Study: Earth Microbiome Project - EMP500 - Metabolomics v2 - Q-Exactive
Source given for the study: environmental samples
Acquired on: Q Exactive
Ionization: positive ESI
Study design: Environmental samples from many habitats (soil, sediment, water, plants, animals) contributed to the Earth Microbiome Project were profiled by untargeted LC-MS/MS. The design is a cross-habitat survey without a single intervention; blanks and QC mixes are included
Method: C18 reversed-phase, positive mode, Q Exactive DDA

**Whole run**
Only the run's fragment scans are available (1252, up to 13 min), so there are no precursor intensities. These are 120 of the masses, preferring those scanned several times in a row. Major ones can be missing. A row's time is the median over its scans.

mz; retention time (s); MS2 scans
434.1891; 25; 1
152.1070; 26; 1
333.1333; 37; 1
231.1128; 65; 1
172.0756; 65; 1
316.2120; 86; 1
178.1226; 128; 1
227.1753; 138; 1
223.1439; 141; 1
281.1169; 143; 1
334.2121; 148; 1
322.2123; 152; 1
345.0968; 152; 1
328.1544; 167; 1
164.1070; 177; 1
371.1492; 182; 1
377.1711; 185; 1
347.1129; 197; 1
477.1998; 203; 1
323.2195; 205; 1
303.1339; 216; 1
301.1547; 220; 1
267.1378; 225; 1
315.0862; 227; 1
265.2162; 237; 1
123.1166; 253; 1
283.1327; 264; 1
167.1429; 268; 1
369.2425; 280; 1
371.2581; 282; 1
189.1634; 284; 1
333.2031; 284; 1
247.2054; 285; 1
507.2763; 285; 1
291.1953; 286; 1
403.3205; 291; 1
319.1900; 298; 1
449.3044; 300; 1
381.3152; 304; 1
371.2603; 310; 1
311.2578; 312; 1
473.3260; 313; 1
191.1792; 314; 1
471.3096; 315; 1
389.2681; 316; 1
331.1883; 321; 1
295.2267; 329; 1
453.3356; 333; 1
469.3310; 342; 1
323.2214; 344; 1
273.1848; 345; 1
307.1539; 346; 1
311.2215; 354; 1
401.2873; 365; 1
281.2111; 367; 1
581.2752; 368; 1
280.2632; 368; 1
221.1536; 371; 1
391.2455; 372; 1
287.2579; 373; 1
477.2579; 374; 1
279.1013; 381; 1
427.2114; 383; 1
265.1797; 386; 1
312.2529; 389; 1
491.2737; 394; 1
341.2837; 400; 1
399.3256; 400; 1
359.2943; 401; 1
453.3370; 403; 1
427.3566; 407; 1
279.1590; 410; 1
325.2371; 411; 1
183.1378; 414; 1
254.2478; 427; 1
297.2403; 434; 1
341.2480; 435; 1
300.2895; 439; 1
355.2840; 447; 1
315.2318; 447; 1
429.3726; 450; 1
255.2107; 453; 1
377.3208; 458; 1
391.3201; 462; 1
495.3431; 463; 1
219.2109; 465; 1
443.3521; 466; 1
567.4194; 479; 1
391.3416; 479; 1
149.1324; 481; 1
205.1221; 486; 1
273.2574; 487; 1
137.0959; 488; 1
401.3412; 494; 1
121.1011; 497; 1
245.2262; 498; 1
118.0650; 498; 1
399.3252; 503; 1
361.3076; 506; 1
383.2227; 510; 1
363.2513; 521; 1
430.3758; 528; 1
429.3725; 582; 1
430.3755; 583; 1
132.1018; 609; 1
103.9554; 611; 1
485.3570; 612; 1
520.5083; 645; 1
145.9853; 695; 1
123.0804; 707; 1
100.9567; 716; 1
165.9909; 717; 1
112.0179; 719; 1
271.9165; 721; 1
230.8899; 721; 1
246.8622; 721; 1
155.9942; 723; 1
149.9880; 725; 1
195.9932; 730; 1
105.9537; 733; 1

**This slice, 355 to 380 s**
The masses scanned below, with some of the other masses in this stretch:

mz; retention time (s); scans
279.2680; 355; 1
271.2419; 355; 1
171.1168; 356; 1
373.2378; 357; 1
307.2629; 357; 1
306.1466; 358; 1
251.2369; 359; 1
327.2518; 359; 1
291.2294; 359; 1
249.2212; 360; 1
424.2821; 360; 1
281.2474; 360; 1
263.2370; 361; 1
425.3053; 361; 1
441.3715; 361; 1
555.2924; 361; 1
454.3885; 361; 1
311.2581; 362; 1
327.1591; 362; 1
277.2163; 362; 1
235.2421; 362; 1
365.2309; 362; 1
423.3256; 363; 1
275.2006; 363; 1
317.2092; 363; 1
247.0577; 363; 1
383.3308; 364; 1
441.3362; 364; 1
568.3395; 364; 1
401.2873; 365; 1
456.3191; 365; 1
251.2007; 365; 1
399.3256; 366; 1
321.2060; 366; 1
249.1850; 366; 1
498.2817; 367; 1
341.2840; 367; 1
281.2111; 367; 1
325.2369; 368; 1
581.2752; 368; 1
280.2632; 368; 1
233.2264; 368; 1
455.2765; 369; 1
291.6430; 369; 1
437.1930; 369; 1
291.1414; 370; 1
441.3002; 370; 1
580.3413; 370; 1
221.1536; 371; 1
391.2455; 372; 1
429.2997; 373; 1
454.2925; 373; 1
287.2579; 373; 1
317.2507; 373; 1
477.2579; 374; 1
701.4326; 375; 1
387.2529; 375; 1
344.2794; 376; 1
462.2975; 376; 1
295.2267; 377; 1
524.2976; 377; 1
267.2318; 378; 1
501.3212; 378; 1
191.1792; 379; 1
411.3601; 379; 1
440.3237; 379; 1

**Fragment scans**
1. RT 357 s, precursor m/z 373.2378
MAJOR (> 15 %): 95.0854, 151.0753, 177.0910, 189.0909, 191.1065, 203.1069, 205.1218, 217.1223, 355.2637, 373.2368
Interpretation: C23H33O4+; most likely C23H32O4 as [M+H]+. No structure assigned.
Peak formulas, by exact mass: 95.0854 C7H11+ | 151.0753 C9H11O2+ | 177.0910 C11H13O2+ | 189.0909 C12H13O2+ | 191.1065 C12H15O2+ | 203.1069 C13H15O2+ | 205.1218 C13H17O2+ | 217.1223 C14H17O2+ | 373.2368 precursor
Chance of each structure for C23H32O4 [M+H]+: 9'-carboxy-gamma-tocotrienol, CC(=CCCC1(C)CCc2cc(O)c(C)c(C)c2O1)CCC=C(C)C(=O)O 29% | COc1cc(C)c2c(c1)CCC(C)(CCC=C(C)CC=CC(C)C(=O)O)O2 18% | COC(=O)C(C)=CCCC(C)=CCCC1(C)CCc2cc(O)cc(C)c2O1 3% | something else 50%

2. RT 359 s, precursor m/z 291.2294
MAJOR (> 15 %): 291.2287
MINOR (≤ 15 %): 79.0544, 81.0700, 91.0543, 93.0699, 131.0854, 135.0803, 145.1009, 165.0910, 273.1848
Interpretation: By mass alone: 91.0543 C7H7+, 81.0700 C6H9+, 79.0544 C6H7+. Often a marker: 91.0543 (benzyl or tropylium); isomers are possible.

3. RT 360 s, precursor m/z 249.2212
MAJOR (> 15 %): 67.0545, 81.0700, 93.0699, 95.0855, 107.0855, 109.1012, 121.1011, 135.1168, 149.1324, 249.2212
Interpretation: The ion is C17H29O+.
Peak formulas, by exact mass: 67.0545 C5H7+ | 81.0700 C6H9+ | 93.0699 C7H9+ | 95.0855 C7H11+ | 107.0855 C8H11+ | 109.1012 C8H13+ | 149.1324 C11H17+ | 249.2212 precursor

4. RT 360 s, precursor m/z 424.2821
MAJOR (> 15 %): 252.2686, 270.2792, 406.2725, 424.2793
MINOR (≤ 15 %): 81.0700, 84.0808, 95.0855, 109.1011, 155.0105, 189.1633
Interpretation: C20H43NO6P+; most likely C20H42NO6P as [M+H]+. No structure assigned. Likely class: Glycerophospholipids.
Peak formulas, by exact mass: 81.0700 C6H9+ | 84.0808 C5H10N+ | 95.0855 C7H11+ | 109.1011 C8H13+ | 155.0105 C3H8O5P+ | 189.1633 C14H21+ | 252.2686 C17H34N+ | 270.2792 C17H36NO+ | 406.2725 C20H41NO5P+ (loss of H2O) | 424.2793 precursor

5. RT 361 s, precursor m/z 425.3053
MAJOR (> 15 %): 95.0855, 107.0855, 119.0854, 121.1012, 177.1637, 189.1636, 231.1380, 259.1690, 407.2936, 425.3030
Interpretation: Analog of Betulonic acid (C=C(C)C1CCC2(C(=O)O)CCC3(C)C(CCC4C5(C)CCC(=O)C(C)(C)C5CCC43C)C12); mass difference -30.0470, -C2H6. (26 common, 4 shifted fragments) Ion C28H41O3+, neutral C28H40O3. The link is tentative.
Peak formulas, by exact mass: 95.0855 C7H11+ | 107.0855 C8H11+ | 119.0854 C9H11+ | 177.1637 C13H21+ | 189.1636 C14H21+ | 259.1690 C17H23O2+ | 407.2936 C28H39O2+ (loss of H2O) | 425.3030 precursor

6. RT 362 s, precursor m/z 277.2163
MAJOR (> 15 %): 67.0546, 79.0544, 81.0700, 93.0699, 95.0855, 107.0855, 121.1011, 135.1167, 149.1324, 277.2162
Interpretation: The ion is C18H29O2+.
Peak formulas, by exact mass: 67.0546 C5H7+ | 79.0544 C6H7+ | 81.0700 C6H9+ | 93.0699 C7H9+ | 95.0855 C7H11+ | 107.0855 C8H11+ | 149.1324 C11H17+ | 277.2162 precursor

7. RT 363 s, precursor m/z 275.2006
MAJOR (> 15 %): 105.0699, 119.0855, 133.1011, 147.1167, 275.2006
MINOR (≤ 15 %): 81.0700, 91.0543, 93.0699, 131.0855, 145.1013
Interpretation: The ion is C18H27O2+. Likely class: Fatty Acyls.
Peak formulas, by exact mass: 81.0700 C6H9+ | 91.0543 C7H7+ | 93.0699 C7H9+ | 105.0699 C8H9+ | 119.0855 C9H11+ | 131.0855 C10H11+ | 275.2006 precursor

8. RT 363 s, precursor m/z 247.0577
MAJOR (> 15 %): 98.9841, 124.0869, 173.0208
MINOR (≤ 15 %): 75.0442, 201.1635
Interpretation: The ion is C6H16O8P+. This ion alone may not settle the call.
Peak formulas, by exact mass: 75.0442 C3H7O2+ | 98.9841 H4O4P+ | 173.0208 C3H10O6P+ (loss of C3H6O2)

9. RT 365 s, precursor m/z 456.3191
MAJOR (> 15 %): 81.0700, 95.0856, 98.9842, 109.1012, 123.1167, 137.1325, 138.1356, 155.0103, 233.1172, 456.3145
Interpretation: Tentative composition C29H43O4+. The selected precursor is its M+1 isotope peak.

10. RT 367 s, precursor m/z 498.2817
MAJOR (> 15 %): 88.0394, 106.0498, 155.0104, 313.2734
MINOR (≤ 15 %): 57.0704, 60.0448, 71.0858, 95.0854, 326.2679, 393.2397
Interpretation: A weak lead: LPS 16:0, C22H44NO9P, [M+H]+.
Peak formulas, by exact mass: 57.0704 C4H9+ | 60.0448 C2H6NO+ | 71.0858 C5H11+ | 88.0394 C3H6NO2+ | 95.0854 C7H11+ | 106.0498 C3H8NO3+ | 155.0104 C3H8O5P+ | 313.2734 C19H37O3+ | 326.2679 C19H36NO3+ | 393.2397 C19H38O6P+

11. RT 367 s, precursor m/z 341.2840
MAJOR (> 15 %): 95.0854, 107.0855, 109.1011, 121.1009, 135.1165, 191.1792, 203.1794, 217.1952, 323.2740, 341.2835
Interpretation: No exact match. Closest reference: 17(21)-Hopen-6-one, CC(C)C1=C2CCC3(C)C(CCC4C5(C)CCCC(C)(C)C5C(=O)CC43C)C2(C)CC1 ([M+H]+ 425.3778), shifted by -84.0939 (-C6H12). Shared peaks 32, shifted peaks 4. That gives C24H36O ([M+H]+). Treat the relationship as a lead only.
Peak formulas, by exact mass: 95.0854 C7H11+ | 107.0855 C8H11+ | 109.1011 C8H13+ | 191.1792 C14H23+ | 203.1794 C15H23+ | 217.1952 C16H25+ | 323.2740 C24H35+ (loss of H2O) | 341.2835 precursor

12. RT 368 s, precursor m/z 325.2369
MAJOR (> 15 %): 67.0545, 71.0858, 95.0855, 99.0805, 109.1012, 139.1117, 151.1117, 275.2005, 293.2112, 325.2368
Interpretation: A weak lead: FA 18:3;O2 methyl ester, C19H32O4, [M+H]+.
Peak formulas, by exact mass: 67.0545 C5H7+ | 71.0858 C5H11+ | 95.0855 C7H11+ | 99.0805 C6H11O+ | 109.1012 C8H13+ | 139.1117 C9H15O+ | 151.1117 C10H15O+ | 275.2005 C18H27O2+ | 293.2112 C18H29O3+ (loss of CH4O) | 325.2368 precursor

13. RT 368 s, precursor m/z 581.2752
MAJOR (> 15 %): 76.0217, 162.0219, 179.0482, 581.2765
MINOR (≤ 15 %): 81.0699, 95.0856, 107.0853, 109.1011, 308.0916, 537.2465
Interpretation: By mass alone: 109.1011 C8H13+, 107.0853 C8H11+, 95.0856 C7H11+, 81.0699 C6H9+.

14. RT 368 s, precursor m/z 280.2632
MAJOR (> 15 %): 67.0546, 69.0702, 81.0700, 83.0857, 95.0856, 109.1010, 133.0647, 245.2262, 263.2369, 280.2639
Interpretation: The ion is C18H34NO+.
Peak formulas, by exact mass: 67.0546 C5H7+ | 69.0702 C5H9+ | 81.0700 C6H9+ | 83.0857 C6H11+ | 95.0856 C7H11+ | 109.1010 C8H13+ | 245.2262 C18H29+ (loss of H2O + NH3) | 263.2369 C18H31O+ (loss of NH3) | 280.2639 precursor

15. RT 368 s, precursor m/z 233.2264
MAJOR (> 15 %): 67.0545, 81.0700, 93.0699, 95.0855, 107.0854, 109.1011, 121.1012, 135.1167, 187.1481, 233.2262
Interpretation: The ion is C17H29+.
Peak formulas, by exact mass: 67.0545 C5H7+ | 81.0700 C6H9+ | 93.0699 C7H9+ | 95.0855 C7H11+ | 107.0854 C8H11+ | 109.1011 C8H13+ | 233.2262 precursor
Chance of each structure for C17H30O [M+H-H2O]+: heptadeca-7,9,12-trien-6-ol, CCCCC=CCC=CC=CC(O)CCCCC 11% | C=CCCCCCC(O)C=CC=CCCCCC (in silico) 4% | something else 85%

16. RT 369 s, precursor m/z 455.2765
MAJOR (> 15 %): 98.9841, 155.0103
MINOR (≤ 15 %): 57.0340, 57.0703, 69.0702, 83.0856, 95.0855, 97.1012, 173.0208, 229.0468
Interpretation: The ion is C21H44O8P+.
Peak formulas, by exact mass: 57.0340 C3H5O+ | 57.0703 C4H9+ | 69.0702 C5H9+ | 83.0856 C6H11+ | 95.0855 C7H11+ | 97.1012 C7H13+ | 98.9841 H4O4P+ | 155.0103 C3H8O5P+ | 173.0208 C3H10O6P+ | 229.0468 C6H14O7P+

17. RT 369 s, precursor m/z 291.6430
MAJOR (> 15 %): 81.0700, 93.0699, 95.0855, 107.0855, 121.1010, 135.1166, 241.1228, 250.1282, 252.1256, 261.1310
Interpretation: By mass alone: 81.0700 C6H9+.

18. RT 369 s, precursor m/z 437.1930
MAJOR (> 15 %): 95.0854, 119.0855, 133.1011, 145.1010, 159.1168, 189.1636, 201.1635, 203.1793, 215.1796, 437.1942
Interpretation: C21H34KO7+; most likely C21H34O7 as [M+K]+. No structure assigned. A better scan would help confirm this.
Peak formulas, by exact mass: 95.0854 C7H11+ | 119.0855 C9H11+ | 159.1168 C12H15+ | 189.1636 C14H21+ | 201.1635 C15H21+ | 203.1793 C15H23+ | 215.1796 C16H23+ | 437.1942 precursor

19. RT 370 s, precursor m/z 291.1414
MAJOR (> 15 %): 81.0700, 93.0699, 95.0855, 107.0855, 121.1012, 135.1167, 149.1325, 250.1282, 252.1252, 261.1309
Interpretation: Precursor loses CH2O to 261.1309. Tentative formulas, best first: C17H23O2S+ 0.82. Assuming C17H23O2S+: assigned product ions: 261.1309 C16H21OS+, 149.1325 C11H17+, 107.0855 C8H11+, 95.0855 C7H11+, 93.0699 C7H9+, 81.0700 C6H9+.

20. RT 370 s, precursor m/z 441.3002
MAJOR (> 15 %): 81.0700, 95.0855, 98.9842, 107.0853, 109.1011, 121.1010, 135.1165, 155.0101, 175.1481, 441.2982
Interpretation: The ion is C28H41O4+.
Peak formulas, by exact mass: 81.0700 C6H9+ | 95.0855 C7H11+ | 107.0853 C8H11+ | 109.1011 C8H13+ | 175.1481 C13H19+ | 441.2982 precursor

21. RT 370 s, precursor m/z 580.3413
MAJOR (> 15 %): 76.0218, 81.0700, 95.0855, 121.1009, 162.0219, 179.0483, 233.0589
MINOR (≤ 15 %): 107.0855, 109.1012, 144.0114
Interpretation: Tentative composition C30H50N3O6S+.
Peak formulas, by exact mass: 76.0218 C2H6NS+ | 81.0700 C6H9+ | 95.0855 C7H11+ | 107.0855 C8H11+ | 109.1012 C8H13+ | 144.0114 C5H6NO2S+ | 162.0219 C5H8NO3S+

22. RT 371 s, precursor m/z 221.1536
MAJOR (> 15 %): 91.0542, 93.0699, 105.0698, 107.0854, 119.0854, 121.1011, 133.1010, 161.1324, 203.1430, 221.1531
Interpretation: The ion is C14H21O2+.
Peak formulas, by exact mass: 91.0542 C7H7+ | 93.0699 C7H9+ | 105.0698 C8H9+ | 107.0854 C8H11+ | 119.0854 C9H11+ | 161.1324 C12H17+ (loss of C2H4O2) | 203.1430 C14H19O+ (loss of H2O) | 221.1531 precursor

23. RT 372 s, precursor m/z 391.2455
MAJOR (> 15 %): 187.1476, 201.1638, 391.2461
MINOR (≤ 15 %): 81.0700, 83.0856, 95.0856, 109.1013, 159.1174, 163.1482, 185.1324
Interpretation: C21H36NaO5+; most likely C21H36O5 as [M+Na]+. No structure assigned. A better scan would help confirm this.
Peak formulas, by exact mass: 81.0700 C6H9+ | 83.0856 C6H11+ | 95.0856 C7H11+ | 109.1013 C8H13+ | 159.1174 C12H15+ | 163.1482 C12H19+ | 185.1324 C14H17+ | 187.1476 C14H19+ | 201.1638 C15H21+ | 391.2461 precursor
Chance of each structure for C21H36O5 [M+Na]+: Carboprost, CCCCCC(C)(O)C=CC1C(O)CC(O)C1CC=CCCCC(=O)O 41% | CCCCC(C)C(O)C=CC1C(O)CC(=O)C1CCCCCCC(=O)O 9% | CCCCCC(O)C=CC1C(CCCCCCC(=O)O)=C(OC)CC1O 5% | C=CC(O)(CC=CC1C(O)CC(O)C1CCCCCCC(=O)O)CCC 5% | something else 40%

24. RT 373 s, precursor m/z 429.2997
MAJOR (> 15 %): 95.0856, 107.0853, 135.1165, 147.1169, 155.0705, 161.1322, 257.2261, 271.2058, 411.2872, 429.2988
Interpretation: C27H41O4+; most likely C27H40O4 as [M+H]+. No structure assigned.
Peak formulas, by exact mass: 95.0856 C7H11+ | 107.0853 C8H11+ | 155.0705 C8H11O3+ | 161.1322 C12H17+ | 257.2261 C19H29+ | 271.2058 C19H27O+ | 429.2988 precursor
Chance of each structure for C27H40O4 [M+H]+: Cc1c(O)cc(C(C)C2CCC3C4CCC5CC(O)CCC5(C)C4CCC23C)oc1=O (in silico) 15% | something else 85%

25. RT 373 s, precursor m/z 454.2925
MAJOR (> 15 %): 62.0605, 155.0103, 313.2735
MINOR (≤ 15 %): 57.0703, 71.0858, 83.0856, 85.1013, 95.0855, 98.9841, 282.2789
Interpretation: LPE 16:0, C21H44NO7P, [M+H]+; lysophosphatidylethanolamine by its class-specific fragments.
Peak formulas, by exact mass: 57.0703 C4H9+ | 62.0605 C2H8NO+ | 71.0858 C5H11+ | 83.0856 C6H11+ | 85.1013 C6H13+ | 95.0855 C7H11+ | 98.9841 H4O4P+ | 155.0103 C3H8O5P+ | 282.2789 C18H36NO+ | 313.2735 C19H37O3+

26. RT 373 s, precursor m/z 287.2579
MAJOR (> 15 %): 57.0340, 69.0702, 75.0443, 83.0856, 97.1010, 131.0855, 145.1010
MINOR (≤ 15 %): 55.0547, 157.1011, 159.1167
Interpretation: C17H35O3+; most likely C17H34O3 as [M+H]+. No structure assigned.
Peak formulas, by exact mass: 55.0547 C4H7+ | 57.0340 C3H5O+ | 69.0702 C5H9+ | 75.0443 C3H7O2+ | 83.0856 C6H11+ | 97.1010 C7H13+

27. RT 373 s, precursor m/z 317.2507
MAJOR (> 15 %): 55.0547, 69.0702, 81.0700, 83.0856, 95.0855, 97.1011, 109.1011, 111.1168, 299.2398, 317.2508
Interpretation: Tentative composition C18H37O2S+.
Peak formulas, by exact mass: 55.0547 C4H7+ | 69.0702 C5H9+ | 81.0700 C6H9+ | 83.0856 C6H11+ | 95.0855 C7H11+ | 97.1011 C7H13+ | 109.1011 C8H13+ | 111.1168 C8H15+ | 299.2398 C18H35OS+ (loss of H2O) | 317.2508 precursor
Chance of each structure for C18H36O2S [M+H]+: 17-methylsulfinylheptadecan-2-one, CC(=O)CCCCCCCCCCCCCCCS(C)=O 15% | something else 85%

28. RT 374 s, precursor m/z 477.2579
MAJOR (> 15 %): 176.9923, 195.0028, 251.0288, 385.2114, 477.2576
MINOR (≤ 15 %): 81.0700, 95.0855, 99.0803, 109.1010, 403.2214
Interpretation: A weak lead: LPG O-15:1, C21H43O8P, [M+Na]+.
Peak formulas, by exact mass: 81.0700 C6H9+ | 95.0855 C7H11+ | 99.0803 C6H11O+ | 109.1010 C8H13+ | 176.9923 C3H7NaO5P+ | 195.0028 C3H9NaO6P+ | 251.0288 C6H13NaO7P+ | 385.2114 C18H35NaO5P+ (loss of C3H8O3) | 403.2214 C18H37NaO6P+ (loss of C3H6O2) | 477.2576 precursor

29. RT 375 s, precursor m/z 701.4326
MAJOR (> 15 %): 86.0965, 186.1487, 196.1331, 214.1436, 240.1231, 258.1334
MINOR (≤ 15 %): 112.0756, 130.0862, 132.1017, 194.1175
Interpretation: C34H61N4O11+; most likely C34H57N3O11 as [M+NH4]+. No structure assigned.
Peak formulas, by exact mass: 86.0965 C5H12N+ | 112.0756 C6H10NO+ | 130.0862 C6H12NO2+ | 132.1017 C6H14NO2+ | 186.1487 C10H20NO2+ | 194.1175 C11H16NO2+ | 196.1331 C11H18NO2+ | 214.1436 C11H20NO3+ | 240.1231 C12H18NO4+ | 258.1334 C12H20NO5+
Chance of each structure for C34H57N3O11 [M+NH4]+: CCC(C(=O)O)C1C(=O)OC(C(C)C)C(=O)N(C)C(C(C)C)C(=O)OC(C(C)C)C(=O)N(C)C(C(C)C)C(=O)OC(C(C)C)C(=O)N1C (in silico) 6% | CC(C)C1OC(=O)C(C(C)C)N(C)C(=O)C(C(C)C)OC(=O)C(C(C)CC(=O)O)N(C)C(=O)C(C(C)C)OC(=O)C(C(C)C)N(C)C1=O (in silico) 4% | CCC(C(=O)O)C1OC(=O)C(C(C)C)N(C)C(=O)C(C(C)C)OC(=O)C(C(C)C)N(C)C(=O)C(C(C)C)OC(=O)C(C(C)C)N(C)C1=O (in silico) 3% | something else 87%

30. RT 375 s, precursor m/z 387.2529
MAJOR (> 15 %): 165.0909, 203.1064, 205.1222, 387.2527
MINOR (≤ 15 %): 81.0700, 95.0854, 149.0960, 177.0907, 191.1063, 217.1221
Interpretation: The ion is C24H35O4+.
Peak formulas, by exact mass: 81.0700 C6H9+ | 95.0854 C7H11+ | 149.0960 C10H13O+ | 165.0909 C10H13O2+ | 177.0907 C11H13O2+ | 191.1063 C12H15O2+ | 203.1064 C13H15O2+ | 205.1222 C13H17O2+ | 217.1221 C14H17O2+ | 387.2527 precursor

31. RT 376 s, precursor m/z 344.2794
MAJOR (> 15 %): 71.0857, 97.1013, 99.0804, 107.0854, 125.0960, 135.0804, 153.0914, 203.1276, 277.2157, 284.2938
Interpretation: The ion is C19H38NO4+. Likely class: Fatty Acyls.
Peak formulas, by exact mass: 71.0857 C5H11+ | 97.1013 C7H13+ | 99.0804 C6H11O+ | 107.0854 C8H11+ | 125.0960 C8H13O+ | 135.0804 C9H11O+ | 153.0914 C9H13O2+ | 203.1276 C10H19O4+ | 277.2157 C18H29O2+

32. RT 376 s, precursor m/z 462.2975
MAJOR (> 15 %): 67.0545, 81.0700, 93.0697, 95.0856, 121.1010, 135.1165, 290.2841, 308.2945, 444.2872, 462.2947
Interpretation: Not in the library, but it fragments like LPE O-18:2 offset by -2.0157 = -H2. 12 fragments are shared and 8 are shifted. Formula C23H44NO6P, [M+H]+. The formula is firmer than the structure.
Peak formulas, by exact mass: 81.0700 C6H9+ | 93.0697 C7H9+ | 95.0856 C7H11+ | 290.2841 C20H36N+ | 308.2945 C20H38NO+ | 462.2947 precursor

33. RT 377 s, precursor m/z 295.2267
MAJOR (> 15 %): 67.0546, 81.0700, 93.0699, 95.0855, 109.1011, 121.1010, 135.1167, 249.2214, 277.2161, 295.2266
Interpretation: The ion is C18H31O3+.
Peak formulas, by exact mass: 67.0546 C5H7+ | 81.0700 C6H9+ | 93.0699 C7H9+ | 95.0855 C7H11+ | 109.1011 C8H13+ | 249.2214 C17H29O+ (loss of CH2O2) | 277.2161 C18H29O2+ (loss of H2O) | 295.2266 precursor

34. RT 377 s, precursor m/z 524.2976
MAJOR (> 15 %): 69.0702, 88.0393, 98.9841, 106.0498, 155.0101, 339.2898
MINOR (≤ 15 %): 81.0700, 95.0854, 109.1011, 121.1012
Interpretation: Tentative: LPS 18:1 (C24H46NO9P, [M+H]+).
Peak formulas, by exact mass: 81.0700 C6H9+ | 88.0393 C3H6NO2+ | 98.9841 H4O4P+ | 106.0498 C3H8NO3+ | 109.1011 C8H13+ | 155.0101 C3H8O5P+ | 339.2898 C21H39O3+

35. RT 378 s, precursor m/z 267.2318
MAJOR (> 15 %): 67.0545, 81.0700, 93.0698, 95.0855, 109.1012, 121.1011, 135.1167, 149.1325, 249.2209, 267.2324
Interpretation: The ion is C17H31O2+.
Peak formulas, by exact mass: 67.0545 C5H7+ | 81.0700 C6H9+ | 93.0698 C7H9+ | 95.0855 C7H11+ | 109.1012 C8H13+ | 149.1325 C11H17+ | 249.2209 C17H29O+ (loss of H2O) | 267.2324 precursor

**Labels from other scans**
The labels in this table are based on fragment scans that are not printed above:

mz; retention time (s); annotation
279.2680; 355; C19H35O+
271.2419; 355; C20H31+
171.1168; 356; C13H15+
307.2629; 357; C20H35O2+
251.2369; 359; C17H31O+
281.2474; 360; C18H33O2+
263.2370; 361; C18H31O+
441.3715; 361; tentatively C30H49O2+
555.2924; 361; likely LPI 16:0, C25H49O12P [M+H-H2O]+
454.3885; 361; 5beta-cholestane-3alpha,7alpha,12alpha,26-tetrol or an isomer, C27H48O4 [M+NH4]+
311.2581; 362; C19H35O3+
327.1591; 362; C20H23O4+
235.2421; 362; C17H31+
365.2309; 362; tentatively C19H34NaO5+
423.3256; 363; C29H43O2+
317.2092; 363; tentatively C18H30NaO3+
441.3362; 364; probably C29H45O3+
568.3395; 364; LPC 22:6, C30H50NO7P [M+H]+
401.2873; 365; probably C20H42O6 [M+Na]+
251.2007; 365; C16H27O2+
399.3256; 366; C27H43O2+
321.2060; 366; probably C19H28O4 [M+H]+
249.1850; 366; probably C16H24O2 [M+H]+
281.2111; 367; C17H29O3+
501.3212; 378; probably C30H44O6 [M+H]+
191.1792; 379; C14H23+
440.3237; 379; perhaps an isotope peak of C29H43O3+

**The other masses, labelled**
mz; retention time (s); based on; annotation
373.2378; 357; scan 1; probably C23H32O4 [M+H]+
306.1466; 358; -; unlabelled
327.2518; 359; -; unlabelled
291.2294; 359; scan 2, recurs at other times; unlabelled (perhaps background, or a peak's tail)
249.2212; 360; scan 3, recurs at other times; C17H29O+ (perhaps background, or a peak's tail)
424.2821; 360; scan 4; probably C20H42NO6P [M+H]+
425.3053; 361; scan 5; C28H41O3+
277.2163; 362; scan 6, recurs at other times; C18H29O2+ (perhaps background, or a peak's tail)
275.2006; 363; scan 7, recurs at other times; C18H27O2+ (perhaps background, or a peak's tail)
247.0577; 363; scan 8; probably C6H16O8P+
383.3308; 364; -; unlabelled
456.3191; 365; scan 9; perhaps an isotope peak of C29H43O4+
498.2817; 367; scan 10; tentatively LPS 16:0, C22H44NO9P [M+H]+
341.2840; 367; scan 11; probably C24H36O [M+H]+
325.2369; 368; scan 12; tentatively FA 18:3;O2 methyl ester, C19H32O4 [M+H]+
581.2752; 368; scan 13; unlabelled
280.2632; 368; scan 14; C18H34NO+
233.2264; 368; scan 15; C17H29+
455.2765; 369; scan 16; C21H44O8P+
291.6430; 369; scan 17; unlabelled
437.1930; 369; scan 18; probably C21H34O7 [M+K]+
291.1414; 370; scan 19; unlabelled
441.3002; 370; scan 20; C28H41O4+
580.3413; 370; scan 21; tentatively C30H50N3O6S+
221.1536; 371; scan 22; C14H21O2+
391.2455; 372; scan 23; probably C21H36O5 [M+Na]+
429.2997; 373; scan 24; probably C27H40O4 [M+H]+
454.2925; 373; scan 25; LPE 16:0, C21H44NO7P [M+H]+
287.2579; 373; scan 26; probably C17H34O3 [M+H]+
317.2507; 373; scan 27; tentatively C18H37O2S+
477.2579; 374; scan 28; tentatively LPG O-15:1, C21H43O8P [M+Na]+
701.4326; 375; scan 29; probably C34H57N3O11 [M+NH4]+
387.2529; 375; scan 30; C24H35O4+
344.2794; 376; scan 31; C19H38NO4+
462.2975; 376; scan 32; probably C23H44NO6P [M+H]+
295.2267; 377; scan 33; C18H31O3+
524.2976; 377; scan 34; tentatively LPS 18:1 or an isomer, C24H46NO9P [M+H]+
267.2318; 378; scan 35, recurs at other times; C17H31O2+ (perhaps background, or a peak's tail)
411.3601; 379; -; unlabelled